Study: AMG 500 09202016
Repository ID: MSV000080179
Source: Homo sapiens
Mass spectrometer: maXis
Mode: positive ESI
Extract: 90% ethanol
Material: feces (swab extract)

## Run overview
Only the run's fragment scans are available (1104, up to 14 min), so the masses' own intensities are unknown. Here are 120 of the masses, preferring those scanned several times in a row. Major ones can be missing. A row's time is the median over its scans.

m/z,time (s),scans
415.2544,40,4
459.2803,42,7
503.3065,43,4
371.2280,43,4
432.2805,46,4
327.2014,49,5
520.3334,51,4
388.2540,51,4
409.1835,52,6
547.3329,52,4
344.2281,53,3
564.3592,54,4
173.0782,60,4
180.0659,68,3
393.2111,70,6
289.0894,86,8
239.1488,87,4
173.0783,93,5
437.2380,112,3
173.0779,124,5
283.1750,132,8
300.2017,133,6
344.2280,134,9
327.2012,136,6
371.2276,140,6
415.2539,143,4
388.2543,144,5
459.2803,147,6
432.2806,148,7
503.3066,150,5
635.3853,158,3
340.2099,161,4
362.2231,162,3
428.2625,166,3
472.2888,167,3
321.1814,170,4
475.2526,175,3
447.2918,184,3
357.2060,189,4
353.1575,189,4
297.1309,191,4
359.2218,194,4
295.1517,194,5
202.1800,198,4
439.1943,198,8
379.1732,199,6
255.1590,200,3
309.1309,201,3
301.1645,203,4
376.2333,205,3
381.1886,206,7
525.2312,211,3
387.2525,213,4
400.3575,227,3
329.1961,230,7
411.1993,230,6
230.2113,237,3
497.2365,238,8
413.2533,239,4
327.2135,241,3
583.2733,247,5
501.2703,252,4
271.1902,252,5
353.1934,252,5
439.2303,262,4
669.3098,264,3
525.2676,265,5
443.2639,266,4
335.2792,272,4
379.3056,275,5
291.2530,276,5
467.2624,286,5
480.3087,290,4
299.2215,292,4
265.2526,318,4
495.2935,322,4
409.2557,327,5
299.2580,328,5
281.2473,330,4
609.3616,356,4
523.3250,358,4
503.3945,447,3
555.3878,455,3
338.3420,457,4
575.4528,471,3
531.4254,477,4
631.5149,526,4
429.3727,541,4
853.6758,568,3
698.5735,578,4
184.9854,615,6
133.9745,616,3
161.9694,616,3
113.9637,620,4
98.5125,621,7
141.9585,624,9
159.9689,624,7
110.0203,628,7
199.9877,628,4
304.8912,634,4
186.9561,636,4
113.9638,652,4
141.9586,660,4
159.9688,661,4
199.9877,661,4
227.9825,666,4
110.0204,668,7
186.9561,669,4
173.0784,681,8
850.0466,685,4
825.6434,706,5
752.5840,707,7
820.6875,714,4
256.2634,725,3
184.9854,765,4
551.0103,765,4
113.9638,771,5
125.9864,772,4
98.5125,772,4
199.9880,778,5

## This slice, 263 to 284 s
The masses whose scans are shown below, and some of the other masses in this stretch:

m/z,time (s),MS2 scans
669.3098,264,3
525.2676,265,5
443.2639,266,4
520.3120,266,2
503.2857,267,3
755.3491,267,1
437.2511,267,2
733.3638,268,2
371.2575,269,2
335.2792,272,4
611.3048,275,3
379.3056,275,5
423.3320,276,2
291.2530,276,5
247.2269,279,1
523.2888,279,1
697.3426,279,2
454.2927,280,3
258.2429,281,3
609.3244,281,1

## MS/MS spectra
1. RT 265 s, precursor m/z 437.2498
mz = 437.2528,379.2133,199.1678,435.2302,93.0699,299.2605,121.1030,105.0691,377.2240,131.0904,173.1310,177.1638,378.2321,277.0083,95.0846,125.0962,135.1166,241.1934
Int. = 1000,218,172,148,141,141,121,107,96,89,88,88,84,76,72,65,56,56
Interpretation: Small ions: 135.1166 C10H15+, 125.0962 C8H13O+, 93.0699 C7H9+.

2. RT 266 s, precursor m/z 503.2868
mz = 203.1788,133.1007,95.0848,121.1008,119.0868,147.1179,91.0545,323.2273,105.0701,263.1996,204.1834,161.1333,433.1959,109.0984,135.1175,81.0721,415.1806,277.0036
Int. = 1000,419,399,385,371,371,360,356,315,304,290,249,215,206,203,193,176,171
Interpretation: Small ions: 133.1007 C10H13+, 121.1008 C9H13+, 105.0701 C8H9+, 91.0545 C7H7+. Often a marker: 91.0545 (benzyl or tropylium); isomers are possible.

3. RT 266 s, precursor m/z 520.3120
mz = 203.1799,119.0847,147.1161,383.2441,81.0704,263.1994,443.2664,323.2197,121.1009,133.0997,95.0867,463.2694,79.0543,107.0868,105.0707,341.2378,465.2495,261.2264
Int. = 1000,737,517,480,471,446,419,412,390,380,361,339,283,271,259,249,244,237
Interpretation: Best ion formula, uncertain: C25H46NO10+.

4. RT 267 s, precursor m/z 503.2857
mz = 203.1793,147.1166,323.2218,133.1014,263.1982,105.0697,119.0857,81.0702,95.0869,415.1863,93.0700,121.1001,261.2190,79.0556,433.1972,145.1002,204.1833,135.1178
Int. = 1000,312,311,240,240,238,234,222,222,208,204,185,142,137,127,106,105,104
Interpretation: Best ion formula, uncertain: C25H43O10+. Another ion of the same compound would help confirm this.
Fragment ions:
m/z 81.0702 C6H9+
m/z 93.0700 C7H9+
m/z 105.0697 C8H9+
m/z 119.0857 C9H11+
m/z 133.1014 C10H13+
m/z 135.1178 C10H15+
m/z 147.1166 C11H15+
m/z 203.1793 C15H23+
m/z 323.2218 C19H31O4+

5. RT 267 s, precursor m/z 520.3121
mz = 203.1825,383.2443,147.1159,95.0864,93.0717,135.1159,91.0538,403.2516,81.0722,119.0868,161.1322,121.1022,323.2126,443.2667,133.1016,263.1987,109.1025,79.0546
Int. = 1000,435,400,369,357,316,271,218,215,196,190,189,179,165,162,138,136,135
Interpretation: Small ions: 161.1322 C12H17+, 133.1016 C10H13+, 91.0538 C7H7+, 79.0546 C6H7+. Often a marker: 91.0538 (benzyl or tropylium); isomers are possible.

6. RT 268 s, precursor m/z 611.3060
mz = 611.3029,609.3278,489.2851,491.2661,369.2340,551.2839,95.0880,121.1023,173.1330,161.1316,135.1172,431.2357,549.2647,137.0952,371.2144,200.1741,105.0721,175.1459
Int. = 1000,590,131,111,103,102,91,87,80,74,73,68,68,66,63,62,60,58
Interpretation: Losses from the precursor: C2H4O2 to 551.2839. Small ions: 173.1330 C13H17+, 135.1172 C10H15+.

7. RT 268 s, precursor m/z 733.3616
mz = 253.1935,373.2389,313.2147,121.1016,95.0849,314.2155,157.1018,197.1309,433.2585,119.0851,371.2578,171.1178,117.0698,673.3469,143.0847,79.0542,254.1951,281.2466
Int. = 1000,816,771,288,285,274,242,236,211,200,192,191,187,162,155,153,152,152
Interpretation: Small ions: 157.1018 C12H13+, 121.1016 C9H13+, 119.0851 C9H11+, 117.0698 C9H9+, 79.0542 C6H7+.

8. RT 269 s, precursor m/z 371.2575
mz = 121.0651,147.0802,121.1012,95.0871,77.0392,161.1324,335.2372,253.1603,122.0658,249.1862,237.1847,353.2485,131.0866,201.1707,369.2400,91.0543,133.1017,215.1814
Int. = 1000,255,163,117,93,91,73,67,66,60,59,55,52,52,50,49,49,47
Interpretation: Composition C24H35O3+; not identified further.
Fragment ions:
m/z 77.0392 C6H5+
m/z 91.0543 C7H7+
m/z 121.0651 C8H9O+
m/z 121.1012 C9H13+
m/z 131.0866 C10H11+
m/z 133.1017 C10H13+
m/z 147.0802 C10H11O+
m/z 161.1324 C12H17+
m/z 237.1847 C15H25O2+
m/z 335.2372 C24H31O+
m/z 353.2485 C24H33O2+

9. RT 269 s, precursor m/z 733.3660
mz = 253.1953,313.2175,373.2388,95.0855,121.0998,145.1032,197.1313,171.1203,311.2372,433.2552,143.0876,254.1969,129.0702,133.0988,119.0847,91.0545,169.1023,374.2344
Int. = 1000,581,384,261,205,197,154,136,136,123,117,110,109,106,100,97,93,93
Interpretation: Small ions: 129.0702 C10H9+, 95.0855 C7H11+, 91.0545 C7H7+.

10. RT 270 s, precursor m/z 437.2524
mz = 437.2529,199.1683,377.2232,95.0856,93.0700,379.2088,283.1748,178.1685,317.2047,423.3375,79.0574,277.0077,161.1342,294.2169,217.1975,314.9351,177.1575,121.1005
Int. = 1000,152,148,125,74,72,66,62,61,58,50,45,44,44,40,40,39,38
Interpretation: Small ions: 95.0856 C7H11+, 93.0700 C7H9+.

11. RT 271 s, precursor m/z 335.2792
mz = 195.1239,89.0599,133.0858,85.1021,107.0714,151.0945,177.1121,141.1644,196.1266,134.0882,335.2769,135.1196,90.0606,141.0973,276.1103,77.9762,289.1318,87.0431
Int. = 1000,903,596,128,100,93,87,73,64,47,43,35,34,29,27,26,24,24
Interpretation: Ion C18H39O5+, likely [M+H]+ of C18H38O5; structure open. This scan alone may not settle the call.
Fragment ions:
m/z 85.1021 C6H13+
m/z 141.1644 C10H21+
m/z 335.2769 C18H39O5+ precursor
Candidates for C18H38O5 [M+H]+, with the chance of each:
2-[2-[2-(2-decoxyethoxy)ethoxy]ethoxy]ethanol, CCCCCCCCCCOCCOCCOCCOCCO: 10%
something else: 90%

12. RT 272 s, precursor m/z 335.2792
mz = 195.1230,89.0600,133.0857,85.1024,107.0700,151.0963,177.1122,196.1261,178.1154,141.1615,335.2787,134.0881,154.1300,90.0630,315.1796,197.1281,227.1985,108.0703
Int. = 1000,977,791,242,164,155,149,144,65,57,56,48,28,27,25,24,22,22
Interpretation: Tentatively 2-[2-[2-(2-decoxyethoxy)ethoxy]ethoxy]ethanol, CCCCCCCCCCOCCOCCOCCOCCO or a related isomer (C18H38O5, [M+H]+).
Fragment ions:
m/z 107.0700 C4H11O3+
m/z 151.0963 C6H15O4+
m/z 195.1230 C8H19O5+
m/z 335.2787 C18H39O5+ precursor

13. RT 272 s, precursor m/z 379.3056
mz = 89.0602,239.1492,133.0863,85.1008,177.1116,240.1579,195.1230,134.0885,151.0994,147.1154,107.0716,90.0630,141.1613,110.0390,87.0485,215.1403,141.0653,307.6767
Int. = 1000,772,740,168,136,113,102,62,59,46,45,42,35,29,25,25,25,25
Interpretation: Ion C20H43O6+, likely [M+H]+ of C20H42O6; structure open.
Fragment ions:
m/z 85.1008 C6H13+
m/z 89.0602 C4H9O2+
m/z 133.0863 C6H13O3+
m/z 177.1116 C8H17O4+
m/z 195.1230 C8H19O5+
m/z 239.1492 C10H23O6+
Candidates for C20H42O6 [M+H]+, with the chance of each:
2-[2-[2-[2-(2-decoxyethoxy)ethoxy]ethoxy]ethoxy]ethanol, CCCCCCCCCCOCCOCCOCCOCCOCCO: 43%
CCCCCCCCC(C)OCCOCCOCCOCCOCCO: 17%
CCCCCCC(C)CCOCCOCCOCCOCCOCCO: 4%
something else: 36%

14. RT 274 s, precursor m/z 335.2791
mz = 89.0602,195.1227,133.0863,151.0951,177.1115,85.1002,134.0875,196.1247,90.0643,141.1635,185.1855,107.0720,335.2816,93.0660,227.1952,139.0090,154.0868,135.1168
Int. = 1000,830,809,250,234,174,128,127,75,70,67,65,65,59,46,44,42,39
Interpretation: Ion C18H39O5+, likely [M+H]+ of C18H38O5; structure open. This scan alone may not settle the call.
Fragment ions:
m/z 141.1635 C10H21+
m/z 195.1227 C8H19O5+
m/z 335.2816 C18H39O5+ precursor
Candidates for C18H38O5 [M+H]+, with the chance of each:
2-[2-[2-(2-decoxyethoxy)ethoxy]ethoxy]ethanol, CCCCCCCCCCOCCOCCOCCOCCO: 10%
something else: 90%

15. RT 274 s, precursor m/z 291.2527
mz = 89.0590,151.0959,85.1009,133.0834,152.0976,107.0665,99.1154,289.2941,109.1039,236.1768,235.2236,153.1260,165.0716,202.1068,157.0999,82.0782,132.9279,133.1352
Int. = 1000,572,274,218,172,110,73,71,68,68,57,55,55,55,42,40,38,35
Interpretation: Ion C16H35O4+, likely [M+H]+ of C16H34O4; structure open. This scan alone may not settle the call.
Fragment ions:
m/z 85.1009 C6H13+
m/z 151.0959 C6H15O4+
Candidates for C16H34O4 [M+H]+, with the chance of each:
2-[2-(2-decoxyethoxy)ethoxy]ethanol, CCCCCCCCCCOCCOCCOCCO: 35%
2-[2-[2-(7-methylnonoxy)ethoxy]ethoxy]ethanol, CCC(C)CCCCCCOCCOCCOCCO: 4%
2-[2-[2-(3-methylnonoxy)ethoxy]ethoxy]ethanol, CCCCCCC(C)CCOCCOCCOCCO: 3%
2-[2-[2-(4-methylnonoxy)ethoxy]ethoxy]ethanol, CCCCCC(C)CCCOCCOCCOCCO: 3%
something else: 55%

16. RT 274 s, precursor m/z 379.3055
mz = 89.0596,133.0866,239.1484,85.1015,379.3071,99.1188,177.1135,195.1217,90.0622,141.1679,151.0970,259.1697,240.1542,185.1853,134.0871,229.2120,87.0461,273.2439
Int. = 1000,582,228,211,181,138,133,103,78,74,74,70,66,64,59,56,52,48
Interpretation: Ion C20H43O6+, likely [M+H]+ of C20H42O6; structure open. This scan alone may not settle the call.
Fragment ions:
m/z 85.1015 C6H13+
m/z 89.0596 C4H9O2+
m/z 133.0866 C6H13O3+
m/z 151.0970 C6H15O4+
m/z 239.1484 C10H23O6+
m/z 379.3071 C20H43O6+ precursor
Candidates for C20H42O6 [M+H]+, with the chance of each:
2-[2-[2-[2-(2-decoxyethoxy)ethoxy]ethoxy]ethoxy]ethanol, CCCCCCCCCCOCCOCCOCCOCCOCCO: 28%
CCCCCCC(C)CCOCCOCCOCCOCCOCCO: 5%
CCCC(C)CCCCCOCCOCCOCCOCCOCCO: 4%
CCCCCCCC(C)COCCOCCOCCOCCOCCO: 4%
CC(C)CCCCCCCOCCOCCOCCOCCOCCO: 3%
something else: 56%

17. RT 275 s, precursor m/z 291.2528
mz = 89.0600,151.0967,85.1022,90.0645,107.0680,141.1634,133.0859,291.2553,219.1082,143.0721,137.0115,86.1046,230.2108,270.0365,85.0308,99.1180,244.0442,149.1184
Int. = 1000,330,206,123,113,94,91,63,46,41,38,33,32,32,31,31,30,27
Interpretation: Ion C16H35O4+, likely [M+H]+ of C16H34O4; structure open. Likely class: Organooxygen compounds. This scan alone may not settle the call.
Fragment ions:
m/z 141.1634 C10H21+
m/z 151.0967 C6H15O4+
m/z 291.2553 C16H35O4+ precursor
Candidates for C16H34O4 [M+H]+, with the chance of each:
2-[2-(2-decoxyethoxy)ethoxy]ethanol, CCCCCCCCCCOCCOCCOCCO: 35%
2-[2-[2-(7-methylnonoxy)ethoxy]ethoxy]ethanol, CCC(C)CCCCCCOCCOCCOCCO: 4%
2-[2-[2-(3-methylnonoxy)ethoxy]ethoxy]ethanol, CCCCCCC(C)CCOCCOCCOCCO: 3%
2-[2-[2-(4-methylnonoxy)ethoxy]ethoxy]ethanol, CCCCCC(C)CCCOCCOCCOCCO: 3%
something else: 55%

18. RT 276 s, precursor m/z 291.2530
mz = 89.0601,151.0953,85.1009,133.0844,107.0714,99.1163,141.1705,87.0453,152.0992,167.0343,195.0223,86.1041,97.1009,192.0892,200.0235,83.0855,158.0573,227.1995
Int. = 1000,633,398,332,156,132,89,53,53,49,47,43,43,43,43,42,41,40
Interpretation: Ion C16H35O4+, likely [M+H]+ of C16H34O4; structure open. Likely class: Organooxygen compounds. This scan alone may not settle the call.
Fragment ions:
m/z 83.0855 C6H11+
m/z 85.1009 C6H13+
m/z 97.1009 C7H13+
m/z 99.1163 C7H15+
Candidates for C16H34O4 [M+H]+, with the chance of each:
2-[2-(2-decoxyethoxy)ethoxy]ethanol, CCCCCCCCCCOCCOCCOCCO: 35%
2-[2-[2-(7-methylnonoxy)ethoxy]ethoxy]ethanol, CCC(C)CCCCCCOCCOCCOCCO: 4%
2-[2-[2-(3-methylnonoxy)ethoxy]ethoxy]ethanol, CCCCCCC(C)CCOCCOCCOCCO: 3%
2-[2-[2-(4-methylnonoxy)ethoxy]ethoxy]ethanol, CCCCCC(C)CCCOCCOCCOCCO: 3%
something else: 55%

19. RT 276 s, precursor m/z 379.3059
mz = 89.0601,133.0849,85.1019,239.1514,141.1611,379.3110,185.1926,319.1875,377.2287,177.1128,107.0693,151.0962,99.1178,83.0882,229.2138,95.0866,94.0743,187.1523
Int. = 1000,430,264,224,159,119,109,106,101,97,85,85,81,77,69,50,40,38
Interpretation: Ion C20H43O6+, likely [M+H]+ of C20H42O6; structure open. This scan alone may not settle the call.
Fragment ions:
m/z 85.1019 C6H13+
m/z 89.0601 C4H9O2+
m/z 99.1178 C7H15+
m/z 151.0962 C6H15O4+
m/z 177.1128 C8H17O4+
Candidates for C20H42O6 [M+H]+, with the chance of each:
2-[2-[2-[2-(2-decoxyethoxy)ethoxy]ethoxy]ethoxy]ethanol, CCCCCCCCCCOCCOCCOCCOCCOCCO: 28%
CCCCCCC(C)CCOCCOCCOCCOCCOCCO: 5%
CCCC(C)CCCCCOCCOCCOCCOCCOCCO: 4%
CCCCCCCC(C)COCCOCCOCCOCCOCCO: 4%
CC(C)CCCCCCCOCCOCCOCCOCCOCCO: 3%
something else: 56%

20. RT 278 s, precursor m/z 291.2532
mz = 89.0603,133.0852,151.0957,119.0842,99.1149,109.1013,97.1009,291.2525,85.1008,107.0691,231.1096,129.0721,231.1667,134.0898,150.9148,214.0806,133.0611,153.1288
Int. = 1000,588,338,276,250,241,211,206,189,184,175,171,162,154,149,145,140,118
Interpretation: Ion C16H35O4+, likely [M+H]+ of C16H34O4; structure open.
Fragment ions:
m/z 85.1008 C6H13+
m/z 97.1009 C7H13+
m/z 109.1013 C8H13+
m/z 151.0957 C6H15O4+
m/z 291.2525 C16H35O4+ precursor

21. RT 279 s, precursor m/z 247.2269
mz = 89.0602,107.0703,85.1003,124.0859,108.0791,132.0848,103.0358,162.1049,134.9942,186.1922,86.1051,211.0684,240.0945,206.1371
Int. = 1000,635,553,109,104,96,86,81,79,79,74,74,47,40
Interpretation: Ion C14H31O3+, likely [M+H]+ of C14H30O3; structure open. This scan alone may not settle the call.
Fragment ions:
m/z 85.1003 C6H13+
m/z 107.0703 C4H11O3+
Candidates for C14H30O3 [M+H]+, with the chance of each:
2-(2-decoxyethoxy)ethanol, CCCCCCCCCCOCCOCCO: 38%
something else: 62%

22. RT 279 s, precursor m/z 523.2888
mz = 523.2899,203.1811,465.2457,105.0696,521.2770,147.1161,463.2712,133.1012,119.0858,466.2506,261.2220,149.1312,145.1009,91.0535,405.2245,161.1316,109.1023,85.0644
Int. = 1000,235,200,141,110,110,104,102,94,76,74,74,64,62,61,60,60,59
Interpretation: Small ions: 145.1009 C11H13+, 133.1012 C10H13+, 119.0858 C9H11+, 105.0696 C8H9+, 85.0644 C5H9O+.

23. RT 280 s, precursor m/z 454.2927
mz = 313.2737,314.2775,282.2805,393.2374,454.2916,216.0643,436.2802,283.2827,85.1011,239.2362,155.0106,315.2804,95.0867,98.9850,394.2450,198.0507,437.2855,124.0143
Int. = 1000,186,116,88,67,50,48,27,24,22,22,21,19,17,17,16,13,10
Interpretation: Fragments are those of a lysophosphatidylethanolamine. Mass fits LPE 16:0, C21H44NO7P, as [M+H]+.
Fragment ions:
m/z 313.2737 C19H37O3+
m/z 454.2916 C21H45NO7P+ precursor

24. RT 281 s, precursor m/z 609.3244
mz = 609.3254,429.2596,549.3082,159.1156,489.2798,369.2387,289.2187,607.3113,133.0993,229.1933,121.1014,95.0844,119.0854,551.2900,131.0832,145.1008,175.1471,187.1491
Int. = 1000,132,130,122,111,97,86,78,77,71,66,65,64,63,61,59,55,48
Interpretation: Best ion formula, uncertain: C30H50NaO11+.

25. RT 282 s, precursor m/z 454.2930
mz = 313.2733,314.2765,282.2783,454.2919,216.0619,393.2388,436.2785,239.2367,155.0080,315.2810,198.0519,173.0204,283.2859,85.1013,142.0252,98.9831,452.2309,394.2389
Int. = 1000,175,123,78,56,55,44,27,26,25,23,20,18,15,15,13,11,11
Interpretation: [M+H]+ of LPE 16:0, C21H44NO7P (rule-based lipid annotation).
Fragment ions:
m/z 282.2783 C18H36NO+
m/z 313.2733 C19H37O3+
m/z 393.2388 C19H38O6P+
m/z 454.2919 C21H45NO7P+ precursor

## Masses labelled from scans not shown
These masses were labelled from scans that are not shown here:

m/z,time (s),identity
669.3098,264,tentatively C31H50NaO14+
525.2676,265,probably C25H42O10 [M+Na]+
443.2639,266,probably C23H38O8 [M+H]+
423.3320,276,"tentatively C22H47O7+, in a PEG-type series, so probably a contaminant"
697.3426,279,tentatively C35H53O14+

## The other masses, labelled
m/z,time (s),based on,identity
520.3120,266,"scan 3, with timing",probably [M+NH4]+ of the molecule that gives 525.2676 (C25H42O10)
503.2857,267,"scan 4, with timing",probably [M+H]+ of the molecule that gives 525.2676 (C25H42O10)
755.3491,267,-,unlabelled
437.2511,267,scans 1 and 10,unlabelled
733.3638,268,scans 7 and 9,unlabelled
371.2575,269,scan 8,C24H35O3+
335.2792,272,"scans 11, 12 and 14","tentatively 2-[2-[2-(2-decoxyethoxy)ethoxy]ethoxy]ethanol or an isomer, C18H38O5 [M+H]+, usually a lab contaminant"
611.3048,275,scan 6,unlabelled
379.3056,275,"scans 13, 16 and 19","probably C20H42O6 [M+H]+, in a PEG-type series, so probably a contaminant"
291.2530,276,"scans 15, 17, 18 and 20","probably C16H34O4 [M+H]+, in a PEG-type series, so probably a contaminant"
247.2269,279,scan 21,"probably C14H30O3 [M+H]+, in a PEG-type series, so probably a contaminant"
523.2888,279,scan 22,unlabelled
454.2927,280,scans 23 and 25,"LPE 16:0, C21H44NO7P [M+H]+"
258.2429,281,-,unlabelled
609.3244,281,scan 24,tentatively C30H50NaO11+

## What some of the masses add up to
- At 265 s, 3 masses probably come from one molecule, C25H42O10: 525.2676 [M+Na]+, 503.2857 [M+H]+ and 520.3120 [M+NH4]+.